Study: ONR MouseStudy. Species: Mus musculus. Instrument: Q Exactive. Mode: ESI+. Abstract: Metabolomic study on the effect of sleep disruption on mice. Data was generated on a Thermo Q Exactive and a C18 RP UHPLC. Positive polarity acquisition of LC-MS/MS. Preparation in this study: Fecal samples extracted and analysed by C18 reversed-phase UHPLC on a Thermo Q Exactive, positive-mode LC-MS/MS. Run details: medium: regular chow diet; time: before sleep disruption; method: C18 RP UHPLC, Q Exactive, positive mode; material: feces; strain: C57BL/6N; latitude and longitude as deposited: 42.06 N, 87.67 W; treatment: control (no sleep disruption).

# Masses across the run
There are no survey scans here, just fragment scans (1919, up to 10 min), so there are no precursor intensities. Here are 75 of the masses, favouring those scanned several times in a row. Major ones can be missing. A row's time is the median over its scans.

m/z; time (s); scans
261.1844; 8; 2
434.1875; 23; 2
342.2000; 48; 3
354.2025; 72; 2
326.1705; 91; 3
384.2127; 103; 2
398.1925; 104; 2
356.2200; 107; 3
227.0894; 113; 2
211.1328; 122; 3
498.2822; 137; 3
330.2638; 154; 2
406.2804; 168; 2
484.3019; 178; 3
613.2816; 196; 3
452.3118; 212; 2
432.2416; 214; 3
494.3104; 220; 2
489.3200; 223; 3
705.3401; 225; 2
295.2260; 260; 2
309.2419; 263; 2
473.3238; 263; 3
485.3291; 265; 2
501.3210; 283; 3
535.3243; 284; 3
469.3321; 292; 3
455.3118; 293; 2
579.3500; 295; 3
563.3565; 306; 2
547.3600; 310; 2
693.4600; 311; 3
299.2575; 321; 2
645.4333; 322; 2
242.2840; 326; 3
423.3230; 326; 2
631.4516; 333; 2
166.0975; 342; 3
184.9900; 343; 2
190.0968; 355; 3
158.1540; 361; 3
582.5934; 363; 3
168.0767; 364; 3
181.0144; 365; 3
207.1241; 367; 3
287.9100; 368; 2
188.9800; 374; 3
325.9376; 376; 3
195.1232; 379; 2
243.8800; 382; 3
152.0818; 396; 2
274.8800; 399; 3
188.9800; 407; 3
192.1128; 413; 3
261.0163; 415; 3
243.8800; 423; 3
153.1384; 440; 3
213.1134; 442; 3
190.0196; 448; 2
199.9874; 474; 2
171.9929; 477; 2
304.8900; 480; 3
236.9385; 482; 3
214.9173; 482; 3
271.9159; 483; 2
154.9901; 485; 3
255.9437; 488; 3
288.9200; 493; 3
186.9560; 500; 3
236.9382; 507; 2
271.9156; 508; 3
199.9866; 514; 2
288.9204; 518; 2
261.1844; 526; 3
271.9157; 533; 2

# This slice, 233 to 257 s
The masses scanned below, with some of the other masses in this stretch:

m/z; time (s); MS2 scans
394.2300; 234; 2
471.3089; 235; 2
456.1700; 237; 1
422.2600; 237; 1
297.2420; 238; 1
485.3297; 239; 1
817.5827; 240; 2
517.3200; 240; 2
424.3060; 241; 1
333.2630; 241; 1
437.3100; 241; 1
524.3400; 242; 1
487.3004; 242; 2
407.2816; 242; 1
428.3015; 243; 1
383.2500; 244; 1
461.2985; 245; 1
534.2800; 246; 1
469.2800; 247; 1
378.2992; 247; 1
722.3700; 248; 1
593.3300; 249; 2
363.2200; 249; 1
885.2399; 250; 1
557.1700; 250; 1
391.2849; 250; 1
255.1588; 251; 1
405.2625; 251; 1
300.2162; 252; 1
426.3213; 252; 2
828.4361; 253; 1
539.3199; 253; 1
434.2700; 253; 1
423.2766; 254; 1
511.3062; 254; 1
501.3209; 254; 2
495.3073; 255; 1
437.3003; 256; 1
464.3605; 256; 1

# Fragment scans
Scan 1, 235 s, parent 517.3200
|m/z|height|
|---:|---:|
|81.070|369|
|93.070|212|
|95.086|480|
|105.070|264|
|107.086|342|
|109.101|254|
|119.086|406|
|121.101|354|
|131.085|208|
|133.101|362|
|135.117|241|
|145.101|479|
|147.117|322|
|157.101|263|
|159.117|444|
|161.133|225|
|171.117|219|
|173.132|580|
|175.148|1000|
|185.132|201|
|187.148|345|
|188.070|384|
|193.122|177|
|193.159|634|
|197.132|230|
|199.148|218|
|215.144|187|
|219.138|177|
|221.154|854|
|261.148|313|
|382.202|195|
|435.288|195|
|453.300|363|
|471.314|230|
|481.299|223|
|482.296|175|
Likely formula C30H44O7 ([M+H]+, ion C30H45O7+). Estimated probability 0.85. Likely class: Prenol lipids.
Peak assignments: 471.314 C29H43O5+ (loss of CH2O2); 453.300 C29H41O4+ (loss of CH2O2 + H2O); 435.288 C29H39O3+; 261.148 C16H21O3+; 221.154 C14H21O2+; 219.138 C14H19O2+; 215.144 C15H19O+; 199.148 C15H19+; 197.132 C15H17+; 193.159 C13H21O+; 193.122 C12H17O2+; 187.148 C14H19+; 185.132 C14H17+; 175.148 C13H19+; 173.132 C13H17+; 171.117 C13H15+; 161.133 C12H17+; 159.117 C12H15+; 157.101 C12H13+; 147.117 C11H15+; 145.101 C11H13+; 135.117 C10H15+; 131.085 C10H11+; 119.086 C9H11+; 109.101 C8H13+; 107.086 C8H11+; 105.070 C8H9+; 95.086 C7H11+; 93.070 C7H9+; 81.070 C6H9+

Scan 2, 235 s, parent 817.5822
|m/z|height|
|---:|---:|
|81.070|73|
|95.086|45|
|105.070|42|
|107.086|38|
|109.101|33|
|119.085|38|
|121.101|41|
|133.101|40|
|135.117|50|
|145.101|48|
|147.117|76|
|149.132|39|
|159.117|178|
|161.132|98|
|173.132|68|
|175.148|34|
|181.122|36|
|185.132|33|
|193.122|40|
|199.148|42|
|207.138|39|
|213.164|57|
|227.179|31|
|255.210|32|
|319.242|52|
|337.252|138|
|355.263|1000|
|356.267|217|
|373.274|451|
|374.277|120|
The ion is C48H81O10+. Estimated probability 1.00. Likely class: Steroids and steroid derivatives.
Peak assignments: 373.274 C24H37O3+; 355.263 C24H35O2+; 337.252 C24H33O+; 319.242 C24H31+; 213.164 C16H21+; 199.148 C15H19+; 193.122 C12H17O2+; 173.132 C13H17+; 161.132 C12H17+; 159.117 C12H15+; 147.117 C11H15+; 145.101 C11H13+; 135.117 C10H15+; 105.070 C8H9+; 95.086 C7H11+; 81.070 C6H9+

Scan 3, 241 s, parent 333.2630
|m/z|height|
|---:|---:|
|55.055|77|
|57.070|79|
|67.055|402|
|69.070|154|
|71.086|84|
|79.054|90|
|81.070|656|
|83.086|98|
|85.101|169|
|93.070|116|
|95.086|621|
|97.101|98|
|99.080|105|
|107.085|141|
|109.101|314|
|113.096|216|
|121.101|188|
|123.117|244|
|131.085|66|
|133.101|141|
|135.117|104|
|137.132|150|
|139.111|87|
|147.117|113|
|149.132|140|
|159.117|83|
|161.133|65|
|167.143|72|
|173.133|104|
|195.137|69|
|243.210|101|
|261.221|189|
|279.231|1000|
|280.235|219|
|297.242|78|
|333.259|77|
Likely formula C18H36O5 ([M+H]+, ion C18H37O5+). Estimated probability 0.99. Likely class: Fatty Acyls.
Ranked candidates for C18H36O5 [M+H]+: CCCCCC(O)C(O)CC(O)CCCCCCCCC(=O)O (in silico): 5%; 9,10,13-trihydroxystearic acid, CCCCCC(O)CCC(O)C(O)CCCCCCCC(=O)O: 4%; 9,12,13-trihydroxyoctadecanoic acid, CCCCCC(O)C(O)CCC(O)CCCCCCCC(=O)O (in silico): 3%; something else: 88%
Peak assignments: 297.242 C18H33O3+ (loss of 2 H2O); 279.231 C18H31O2+ (loss of 3 H2O); 261.221 C18H29O+; 243.210 C18H27+; 173.133 C13H17+; 167.143 C11H19O+; 161.133 C12H17+; 159.117 C12H15+; 149.132 C11H17+; 147.117 C11H15+; 139.111 C9H15O+; 137.132 C10H17+; 135.117 C10H15+; 131.085 C10H11+; 123.117 C9H15+; 113.096 C7H13O+; 109.101 C8H13+; 107.085 C8H11+; 99.080 C6H11O+; 97.101 C7H13+; 95.086 C7H11+; 93.070 C7H9+; 85.101 C6H13+; 83.086 C6H11+; 81.070 C6H9+; 79.054 C6H7+; 71.086 C5H11+; 69.070 C5H9+; 67.055 C5H7+; 57.070 C4H9+; 55.055 C4H7+

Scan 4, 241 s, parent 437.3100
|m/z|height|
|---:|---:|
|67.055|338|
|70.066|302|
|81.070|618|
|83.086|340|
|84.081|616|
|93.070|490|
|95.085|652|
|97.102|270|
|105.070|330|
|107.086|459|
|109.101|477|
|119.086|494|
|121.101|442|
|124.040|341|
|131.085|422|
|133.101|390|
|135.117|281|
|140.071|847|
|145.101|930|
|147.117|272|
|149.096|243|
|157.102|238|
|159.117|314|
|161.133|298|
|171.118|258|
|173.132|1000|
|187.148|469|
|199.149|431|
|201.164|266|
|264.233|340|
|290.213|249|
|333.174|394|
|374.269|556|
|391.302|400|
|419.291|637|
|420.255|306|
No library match. Tentative formulas, best first: C23H41N4O4+, score 0.18. By mass alone: 173.132 C13H17+, 171.118 C13H15+, 161.133 C12H17+, 159.117 C12H15+, 157.102 C12H13+, 147.117 C11H15+, 145.101 C11H13+, 135.117 C10H15+, 131.085 C10H11+, 119.086 C9H11+, 109.101 C8H13+, 107.086 C8H11+, 105.070 C8H9+, 97.102 C7H13+, 95.085 C7H11+, 93.070 C7H9+, 84.081 C5H10N+, 83.086 C6H11+, 81.070 C6H9+, 70.066 C4H8N+, 67.055 C5H7+. Often a marker: 84.081 (lysine or pipecolate immonium), 70.066 (proline immonium); isomers are possible.

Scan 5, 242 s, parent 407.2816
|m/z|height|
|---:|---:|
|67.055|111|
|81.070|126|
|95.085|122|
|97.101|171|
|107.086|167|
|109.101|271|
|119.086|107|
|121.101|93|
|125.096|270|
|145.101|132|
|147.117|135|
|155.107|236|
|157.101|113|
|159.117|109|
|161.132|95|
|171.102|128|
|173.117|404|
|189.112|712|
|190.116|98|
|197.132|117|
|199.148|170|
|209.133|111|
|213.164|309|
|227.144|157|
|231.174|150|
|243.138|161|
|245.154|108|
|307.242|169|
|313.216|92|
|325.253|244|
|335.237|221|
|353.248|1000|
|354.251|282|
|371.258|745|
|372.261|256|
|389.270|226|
[M+H]+ of C24H38O5. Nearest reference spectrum 3-alpha-7-beta-12-keto, CC(CCC(=O)O)C1CCC2C3C(O)CC4CC(O)CCC4(C)C3CC(=O)C12C; the fit is partial, so an isomer is as likely. Belongs to Lipids and lipid-like molecules / Steroids and steroid derivatives.
Peak assignments: 389.270 C24H37O4+ (loss of H2O); 371.258 C24H35O3+ (loss of 2 H2O); 353.248 C24H33O2+ (loss of 3 H2O); 335.237 C24H31O+; 325.253 C23H33O+; 307.242 C23H31+; 245.154 C16H21O2+; 231.174 C16H23O+; 213.164 C16H21+; 199.148 C15H19+; 197.132 C15H17+; 161.132 C12H17+; 159.117 C12H15+; 157.101 C12H13+; 147.117 C11H15+; 145.101 C11H13+; 119.086 C9H11+; 109.101 C8H13+; 107.086 C8H11+; 95.085 C7H11+; 81.070 C6H9+

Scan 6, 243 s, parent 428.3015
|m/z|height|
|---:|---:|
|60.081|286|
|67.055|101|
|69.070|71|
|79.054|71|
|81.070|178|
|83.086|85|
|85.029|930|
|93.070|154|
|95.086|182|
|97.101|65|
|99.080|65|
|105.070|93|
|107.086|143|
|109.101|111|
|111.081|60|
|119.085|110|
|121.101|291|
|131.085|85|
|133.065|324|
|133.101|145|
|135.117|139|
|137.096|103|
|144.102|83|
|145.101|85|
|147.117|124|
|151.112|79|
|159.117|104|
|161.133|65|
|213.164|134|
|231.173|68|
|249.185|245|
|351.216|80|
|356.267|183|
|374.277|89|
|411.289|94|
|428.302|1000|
acylcarnitine; CAR 16:2;O2; C23H41NO6; [M+H]+.
Peak assignments: 428.302 C23H42NO6+ (precursor); 351.216 C20H31O5+; 249.185 C16H25O2+; 231.173 C16H23O+; 213.164 C16H21+; 161.133 C12H17+; 159.117 C12H15+; 151.112 C10H15O+; 147.117 C11H15+; 145.101 C11H13+; 144.102 C7H14NO2+; 137.096 C9H13O+; 135.117 C10H15+; 133.065 C9H9O+; 131.085 C10H11+; 119.085 C9H11+; 111.081 C7H11O+; 109.101 C8H13+; 107.086 C8H11+; 105.070 C8H9+; 99.080 C6H11O+; 97.101 C7H13+; 95.086 C7H11+; 93.070 C7H9+; 85.029 C4H5O2+; 83.086 C6H11+; 81.070 C6H9+; 79.054 C6H7+; 69.070 C5H9+; 67.055 C5H7+; 60.081 C3H10N+

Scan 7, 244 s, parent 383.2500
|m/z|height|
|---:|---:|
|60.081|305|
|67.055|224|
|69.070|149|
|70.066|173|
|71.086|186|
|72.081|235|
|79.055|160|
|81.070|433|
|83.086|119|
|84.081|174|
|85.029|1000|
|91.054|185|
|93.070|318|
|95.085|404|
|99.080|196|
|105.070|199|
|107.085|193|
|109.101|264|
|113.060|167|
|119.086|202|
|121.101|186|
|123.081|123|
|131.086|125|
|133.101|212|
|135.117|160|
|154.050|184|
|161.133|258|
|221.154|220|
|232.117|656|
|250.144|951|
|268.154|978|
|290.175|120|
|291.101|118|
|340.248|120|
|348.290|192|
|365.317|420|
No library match. Formula: undetermined. By mass alone: 161.133 C12H17+, 135.117 C10H15+, 131.086 C10H11+, 119.086 C9H11+, 109.101 C8H13+, 107.085 C8H11+, 105.070 C8H9+, 95.085 C7H11+, 93.070 C7H9+, 91.054 C7H7+, 85.029 C4H5O2+, 84.081 C5H10N+, 83.086 C6H11+, 81.070 C6H9+, 79.055 C6H7+, 72.081 C4H10N+, 71.086 C5H11+, 70.066 C4H8N+, 69.070 C5H9+, 67.055 C5H7+, 60.081 C3H10N+. Often a marker: 91.054 (benzyl or tropylium), 85.029 (the acylcarnitine marker), 84.081 (lysine or pipecolate immonium); isomers are possible.

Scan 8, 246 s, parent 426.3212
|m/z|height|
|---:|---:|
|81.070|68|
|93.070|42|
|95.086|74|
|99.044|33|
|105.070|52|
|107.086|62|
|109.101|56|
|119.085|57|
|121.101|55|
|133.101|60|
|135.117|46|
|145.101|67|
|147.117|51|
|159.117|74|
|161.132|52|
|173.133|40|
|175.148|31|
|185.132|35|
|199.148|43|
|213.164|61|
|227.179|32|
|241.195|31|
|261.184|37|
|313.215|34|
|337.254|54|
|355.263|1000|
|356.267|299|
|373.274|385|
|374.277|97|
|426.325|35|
Formula C24H40O5, ion [M+NH4]+. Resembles cholic acid (CC(CCC(=O)O)C1CCC2C3C(O)CC4CC(O)CCC4(C)C3CC(O)C12C) but not peak for peak; possibly an isomer. Compound class: Lipids and lipid-like molecules > Steroids and steroid derivatives.
Peak assignments: 426.325 C24H44NO5+ (precursor); 373.274 C24H37O3+ (loss of 2 H2O + NH3); 355.263 C24H35O2+; 337.254 C24H33O+; 227.179 C17H23+; 213.164 C16H21+; 199.148 C15H19+; 185.132 C14H17+; 173.133 C13H17+; 161.132 C12H17+; 159.117 C12H15+; 147.117 C11H15+; 145.101 C11H13+; 135.117 C10H15+; 119.085 C9H11+; 107.086 C8H11+; 105.070 C8H9+; 95.086 C7H11+; 93.070 C7H9+; 81.070 C6H9+

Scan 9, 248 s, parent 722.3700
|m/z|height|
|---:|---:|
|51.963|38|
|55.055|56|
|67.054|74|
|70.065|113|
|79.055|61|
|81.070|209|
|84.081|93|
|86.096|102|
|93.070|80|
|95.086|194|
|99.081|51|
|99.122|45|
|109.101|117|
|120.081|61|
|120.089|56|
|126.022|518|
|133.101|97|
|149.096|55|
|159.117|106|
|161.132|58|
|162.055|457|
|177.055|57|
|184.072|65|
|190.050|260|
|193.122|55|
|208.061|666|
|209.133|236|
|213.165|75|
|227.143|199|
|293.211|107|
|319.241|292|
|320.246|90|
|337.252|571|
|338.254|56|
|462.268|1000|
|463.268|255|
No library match. Tentative formulas, best first: C30H61NO16P+, score 0.09. By mass alone: 161.132 C12H17+, 159.117 C12H15+, 120.081 C8H10N+, 109.101 C8H13+, 99.081 C6H11O+, 95.086 C7H11+, 93.070 C7H9+, 86.096 C5H12N+, 84.081 C5H10N+, 81.070 C6H9+, 79.055 C6H7+, 70.065 C4H8N+, 67.054 C5H7+, 55.055 C4H7+.

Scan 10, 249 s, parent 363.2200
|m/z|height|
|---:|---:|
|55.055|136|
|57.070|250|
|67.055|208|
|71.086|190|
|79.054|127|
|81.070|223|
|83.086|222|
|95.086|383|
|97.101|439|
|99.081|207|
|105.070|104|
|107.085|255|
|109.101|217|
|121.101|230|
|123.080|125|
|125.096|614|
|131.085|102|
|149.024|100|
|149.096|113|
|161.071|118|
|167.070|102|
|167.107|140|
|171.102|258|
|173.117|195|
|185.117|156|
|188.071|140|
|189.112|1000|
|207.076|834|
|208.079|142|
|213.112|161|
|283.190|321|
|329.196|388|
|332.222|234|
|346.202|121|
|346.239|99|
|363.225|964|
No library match. Formula: undetermined. By mass alone: 131.085 C10H11+, 109.101 C8H13+, 107.085 C8H11+, 105.070 C8H9+, 97.101 C7H13+, 95.086 C7H11+, 83.086 C6H11+, 81.070 C6H9+, 79.054 C6H7+, 71.086 C5H11+, 67.055 C5H7+, 57.070 C4H9+, 55.055 C4H7+.

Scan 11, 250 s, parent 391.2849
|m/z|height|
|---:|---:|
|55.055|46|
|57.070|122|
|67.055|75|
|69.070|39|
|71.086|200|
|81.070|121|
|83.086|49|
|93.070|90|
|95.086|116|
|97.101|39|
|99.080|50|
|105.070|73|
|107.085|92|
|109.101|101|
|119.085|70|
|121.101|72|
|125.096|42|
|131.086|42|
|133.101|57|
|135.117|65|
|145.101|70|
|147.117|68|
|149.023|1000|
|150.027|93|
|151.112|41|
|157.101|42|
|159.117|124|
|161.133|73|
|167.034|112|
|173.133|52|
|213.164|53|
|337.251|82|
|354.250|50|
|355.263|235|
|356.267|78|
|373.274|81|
The ion is C24H39O4+. Estimated probability 0.99.
Peak assignments: 373.274 C24H37O3+ (loss of H2O); 355.263 C24H35O2+ (loss of 2 H2O); 337.251 C24H33O+ (loss of 3 H2O); 213.164 C16H21+; 173.133 C13H17+; 167.034 C8H7O4+; 161.133 C12H17+; 159.117 C12H15+; 157.101 C12H13+; 151.112 C10H15O+; 149.023 C8H5O3+; 147.117 C11H15+; 145.101 C11H13+; 135.117 C10H15+; 131.086 C10H11+; 125.096 C8H13O+; 119.085 C9H11+; 109.101 C8H13+; 107.085 C8H11+; 105.070 C8H9+; 99.080 C6H11O+; 95.086 C7H11+; 93.070 C7H9+; 83.086 C6H11+; 81.070 C6H9+; 71.086 C5H11+; 67.055 C5H7+; 57.070 C4H9+; 55.055 C4H7+

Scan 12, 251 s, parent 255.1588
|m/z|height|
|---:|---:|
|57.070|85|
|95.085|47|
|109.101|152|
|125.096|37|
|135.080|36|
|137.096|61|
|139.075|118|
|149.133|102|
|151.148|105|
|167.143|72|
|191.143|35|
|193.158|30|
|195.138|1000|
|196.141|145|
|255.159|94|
Likely formula C14H22O4 ([M+H]+, ion C14H23O4+). Estimated probability 0.91.
Peak assignments: 255.159 C14H23O4+ (precursor); 195.138 C12H19O2+ (loss of C2H4O2); 167.143 C11H19O+ (loss of C3H4O3); 151.148 C11H19+; 149.133 C11H17+; 139.075 C8H11O2+; 137.096 C9H13O+; 109.101 C8H13+; 95.085 C7H11+; 57.070 C4H9+

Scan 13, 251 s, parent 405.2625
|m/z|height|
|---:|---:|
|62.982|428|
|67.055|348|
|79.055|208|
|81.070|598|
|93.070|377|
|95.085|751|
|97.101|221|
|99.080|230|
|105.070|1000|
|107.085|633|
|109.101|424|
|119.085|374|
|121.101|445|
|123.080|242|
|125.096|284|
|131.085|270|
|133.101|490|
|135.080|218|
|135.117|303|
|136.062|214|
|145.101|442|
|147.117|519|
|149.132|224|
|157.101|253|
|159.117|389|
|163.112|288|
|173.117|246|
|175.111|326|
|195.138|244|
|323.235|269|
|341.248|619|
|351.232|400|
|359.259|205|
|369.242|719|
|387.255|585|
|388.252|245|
The ion is C24H37O5+. Estimated probability 1.00. Likely class: Steroids and steroid derivatives.
Peak assignments: 387.255 C24H35O4+ (loss of H2O); 369.242 C24H33O3+ (loss of 2 H2O); 359.259 C23H35O3+ (loss of CH2O2); 351.232 C24H31O2+ (loss of 3 H2O); 341.248 C23H33O2+ (loss of CH2O2 + H2O); 323.235 C23H31O+; 195.138 C12H19O2+; 175.111 C12H15O+; 173.117 C9H17O3+; 163.112 C11H15O+; 159.117 C12H15+; 157.101 C12H13+; 149.132 C11H17+; 147.117 C11H15+; 145.101 C11H13+; 135.117 C10H15+; 135.080 C9H11O+; 131.085 C10H11+; 125.096 C8H13O+; 123.080 C8H11O+; 119.085 C9H11+; 109.101 C8H13+; 107.085 C8H11+; 105.070 C8H9+; 99.080 C6H11O+; 97.101 C7H13+; 95.085 C7H11+; 93.070 C7H9+; 81.070 C6H9+; 79.055 C6H7+; 67.055 C5H7+

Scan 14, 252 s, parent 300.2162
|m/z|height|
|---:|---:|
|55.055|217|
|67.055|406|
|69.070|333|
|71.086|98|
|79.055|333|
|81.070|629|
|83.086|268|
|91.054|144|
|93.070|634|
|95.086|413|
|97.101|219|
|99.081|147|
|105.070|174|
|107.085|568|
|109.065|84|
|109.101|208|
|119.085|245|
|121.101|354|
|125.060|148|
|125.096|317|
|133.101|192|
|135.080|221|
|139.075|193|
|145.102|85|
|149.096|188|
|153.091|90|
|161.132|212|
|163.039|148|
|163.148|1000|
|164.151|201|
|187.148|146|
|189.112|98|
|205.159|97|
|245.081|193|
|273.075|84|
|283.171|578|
Likely formula C16H26O4 ([M+NH4]+, ion C16H30NO4+). Estimated probability 0.97.
Peak assignments: 205.159 C14H21O+; 189.112 C9H17O4+; 187.148 C14H19+; 163.148 C12H19+; 161.132 C12H17+; 153.091 C9H13O2+; 149.096 C10H13O+; 145.102 C11H13+; 139.075 C8H11O2+; 135.080 C9H11O+; 125.096 C8H13O+; 125.060 C7H9O2+; 119.085 C9H11+; 109.101 C8H13+; 109.065 C7H9O+; 107.085 C8H11+; 105.070 C8H9+; 99.081 C6H11O+; 97.101 C7H13+; 95.086 C7H11+; 93.070 C7H9+; 91.054 C7H7+; 83.086 C6H11+; 81.070 C6H9+; 79.055 C6H7+; 71.086 C5H11+; 69.070 C5H9+; 67.055 C5H7+; 55.055 C4H7+

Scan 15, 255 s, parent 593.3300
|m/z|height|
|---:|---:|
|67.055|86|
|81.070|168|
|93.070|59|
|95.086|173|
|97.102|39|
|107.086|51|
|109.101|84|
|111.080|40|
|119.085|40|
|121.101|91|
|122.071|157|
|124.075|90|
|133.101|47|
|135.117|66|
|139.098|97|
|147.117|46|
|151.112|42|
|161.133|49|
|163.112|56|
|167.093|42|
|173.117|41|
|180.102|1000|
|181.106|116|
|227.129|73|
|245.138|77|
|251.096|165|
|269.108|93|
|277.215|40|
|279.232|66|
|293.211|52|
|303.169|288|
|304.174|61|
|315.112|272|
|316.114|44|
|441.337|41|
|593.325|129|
Likely formula C33H44N4O6 ([M+H]+, ion C33H45N4O6+). Estimated probability 0.89. Likely class: Tetrapyrroles and derivatives.
Ranked candidates for C33H44N4O6 [M+H]+: Urobilinogen, CCC1=C(C)C(Cc2[nH]c(Cc3[nH]c(CC4NC(=O)C(C)=C4CC)c(C)c3CCC(=O)O)c(CCC(=O)O)c2C)NC1=O: 47%; CCC1=C(C)C(Cc2[nH]c(Cc3[nH]c(CC4NC(=O)C(CC)=C4C)c(C)c3CCC(=O)O)c(CCC(=O)O)c2C)NC1=O: 9%; something else: 44%
Peak assignments: 315.112 C20H15N2O2+; 303.169 C17H23N2O3+; 293.211 C18H29O3+; 279.232 C18H31O2+; 277.215 C18H29O2+; 269.108 C19H13N2+; 245.138 C12H21O5+; 180.102 C10H14NO2+; 173.117 C9H17O3+; 167.093 C7H11N4O+; 163.112 C11H15O+; 161.133 C12H17+; 151.112 C10H15O+; 147.117 C11H15+; 139.098 C6H11N4+; 135.117 C10H15+; 124.075 C7H10NO+; 122.071 C6H8N3+; 109.101 C8H13+; 107.086 C8H11+; 95.086 C7H11+; 93.070 C7H9+; 81.070 C6H9+; 67.055 C5H7+

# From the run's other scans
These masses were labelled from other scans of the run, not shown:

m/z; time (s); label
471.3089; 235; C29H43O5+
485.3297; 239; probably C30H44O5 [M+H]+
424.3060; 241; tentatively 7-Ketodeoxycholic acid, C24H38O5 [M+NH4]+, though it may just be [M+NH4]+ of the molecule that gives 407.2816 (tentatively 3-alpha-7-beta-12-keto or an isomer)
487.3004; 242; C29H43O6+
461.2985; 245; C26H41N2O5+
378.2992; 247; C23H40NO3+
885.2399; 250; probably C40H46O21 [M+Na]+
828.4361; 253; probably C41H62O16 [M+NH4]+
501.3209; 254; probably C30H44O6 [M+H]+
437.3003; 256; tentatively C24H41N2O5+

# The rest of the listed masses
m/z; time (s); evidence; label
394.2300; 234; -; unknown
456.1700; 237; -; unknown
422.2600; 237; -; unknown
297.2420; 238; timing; probably [M+H-2H2O]+ of the molecule that gives 333.2630 (C18H36O5)
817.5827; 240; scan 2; C48H81O10+
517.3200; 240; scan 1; probably C30H44O7 [M+H]+
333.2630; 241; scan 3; probably C18H36O5 [M+H]+
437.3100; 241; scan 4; unknown
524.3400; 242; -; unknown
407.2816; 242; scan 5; tentatively 3-alpha-7-beta-12-keto or an isomer, C24H38O5 [M+H]+
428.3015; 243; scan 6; CAR 16:2;O2, C23H41NO6 [M+H]+
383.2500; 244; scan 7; unknown
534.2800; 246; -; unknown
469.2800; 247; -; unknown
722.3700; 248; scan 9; unknown
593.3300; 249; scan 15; probably C33H44N4O6 [M+H]+
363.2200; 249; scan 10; unknown
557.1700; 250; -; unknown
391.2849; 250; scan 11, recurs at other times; C24H39O4+ (perhaps background, or a peak's tail)
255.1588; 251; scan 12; probably C14H22O4 [M+H]+
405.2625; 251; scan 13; C24H37O5+
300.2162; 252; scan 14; probably C16H26O4 [M+NH4]+
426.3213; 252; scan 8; tentatively cholic acid or an isomer, C24H40O5 [M+NH4]+
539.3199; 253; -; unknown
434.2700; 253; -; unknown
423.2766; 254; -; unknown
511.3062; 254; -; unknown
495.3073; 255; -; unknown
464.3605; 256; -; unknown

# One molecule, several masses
- At 241 s, 2 masses probably come from one molecule, C18H36O5: 333.2630 [M+H]+ and 297.2420 [M+H-2H2O]+.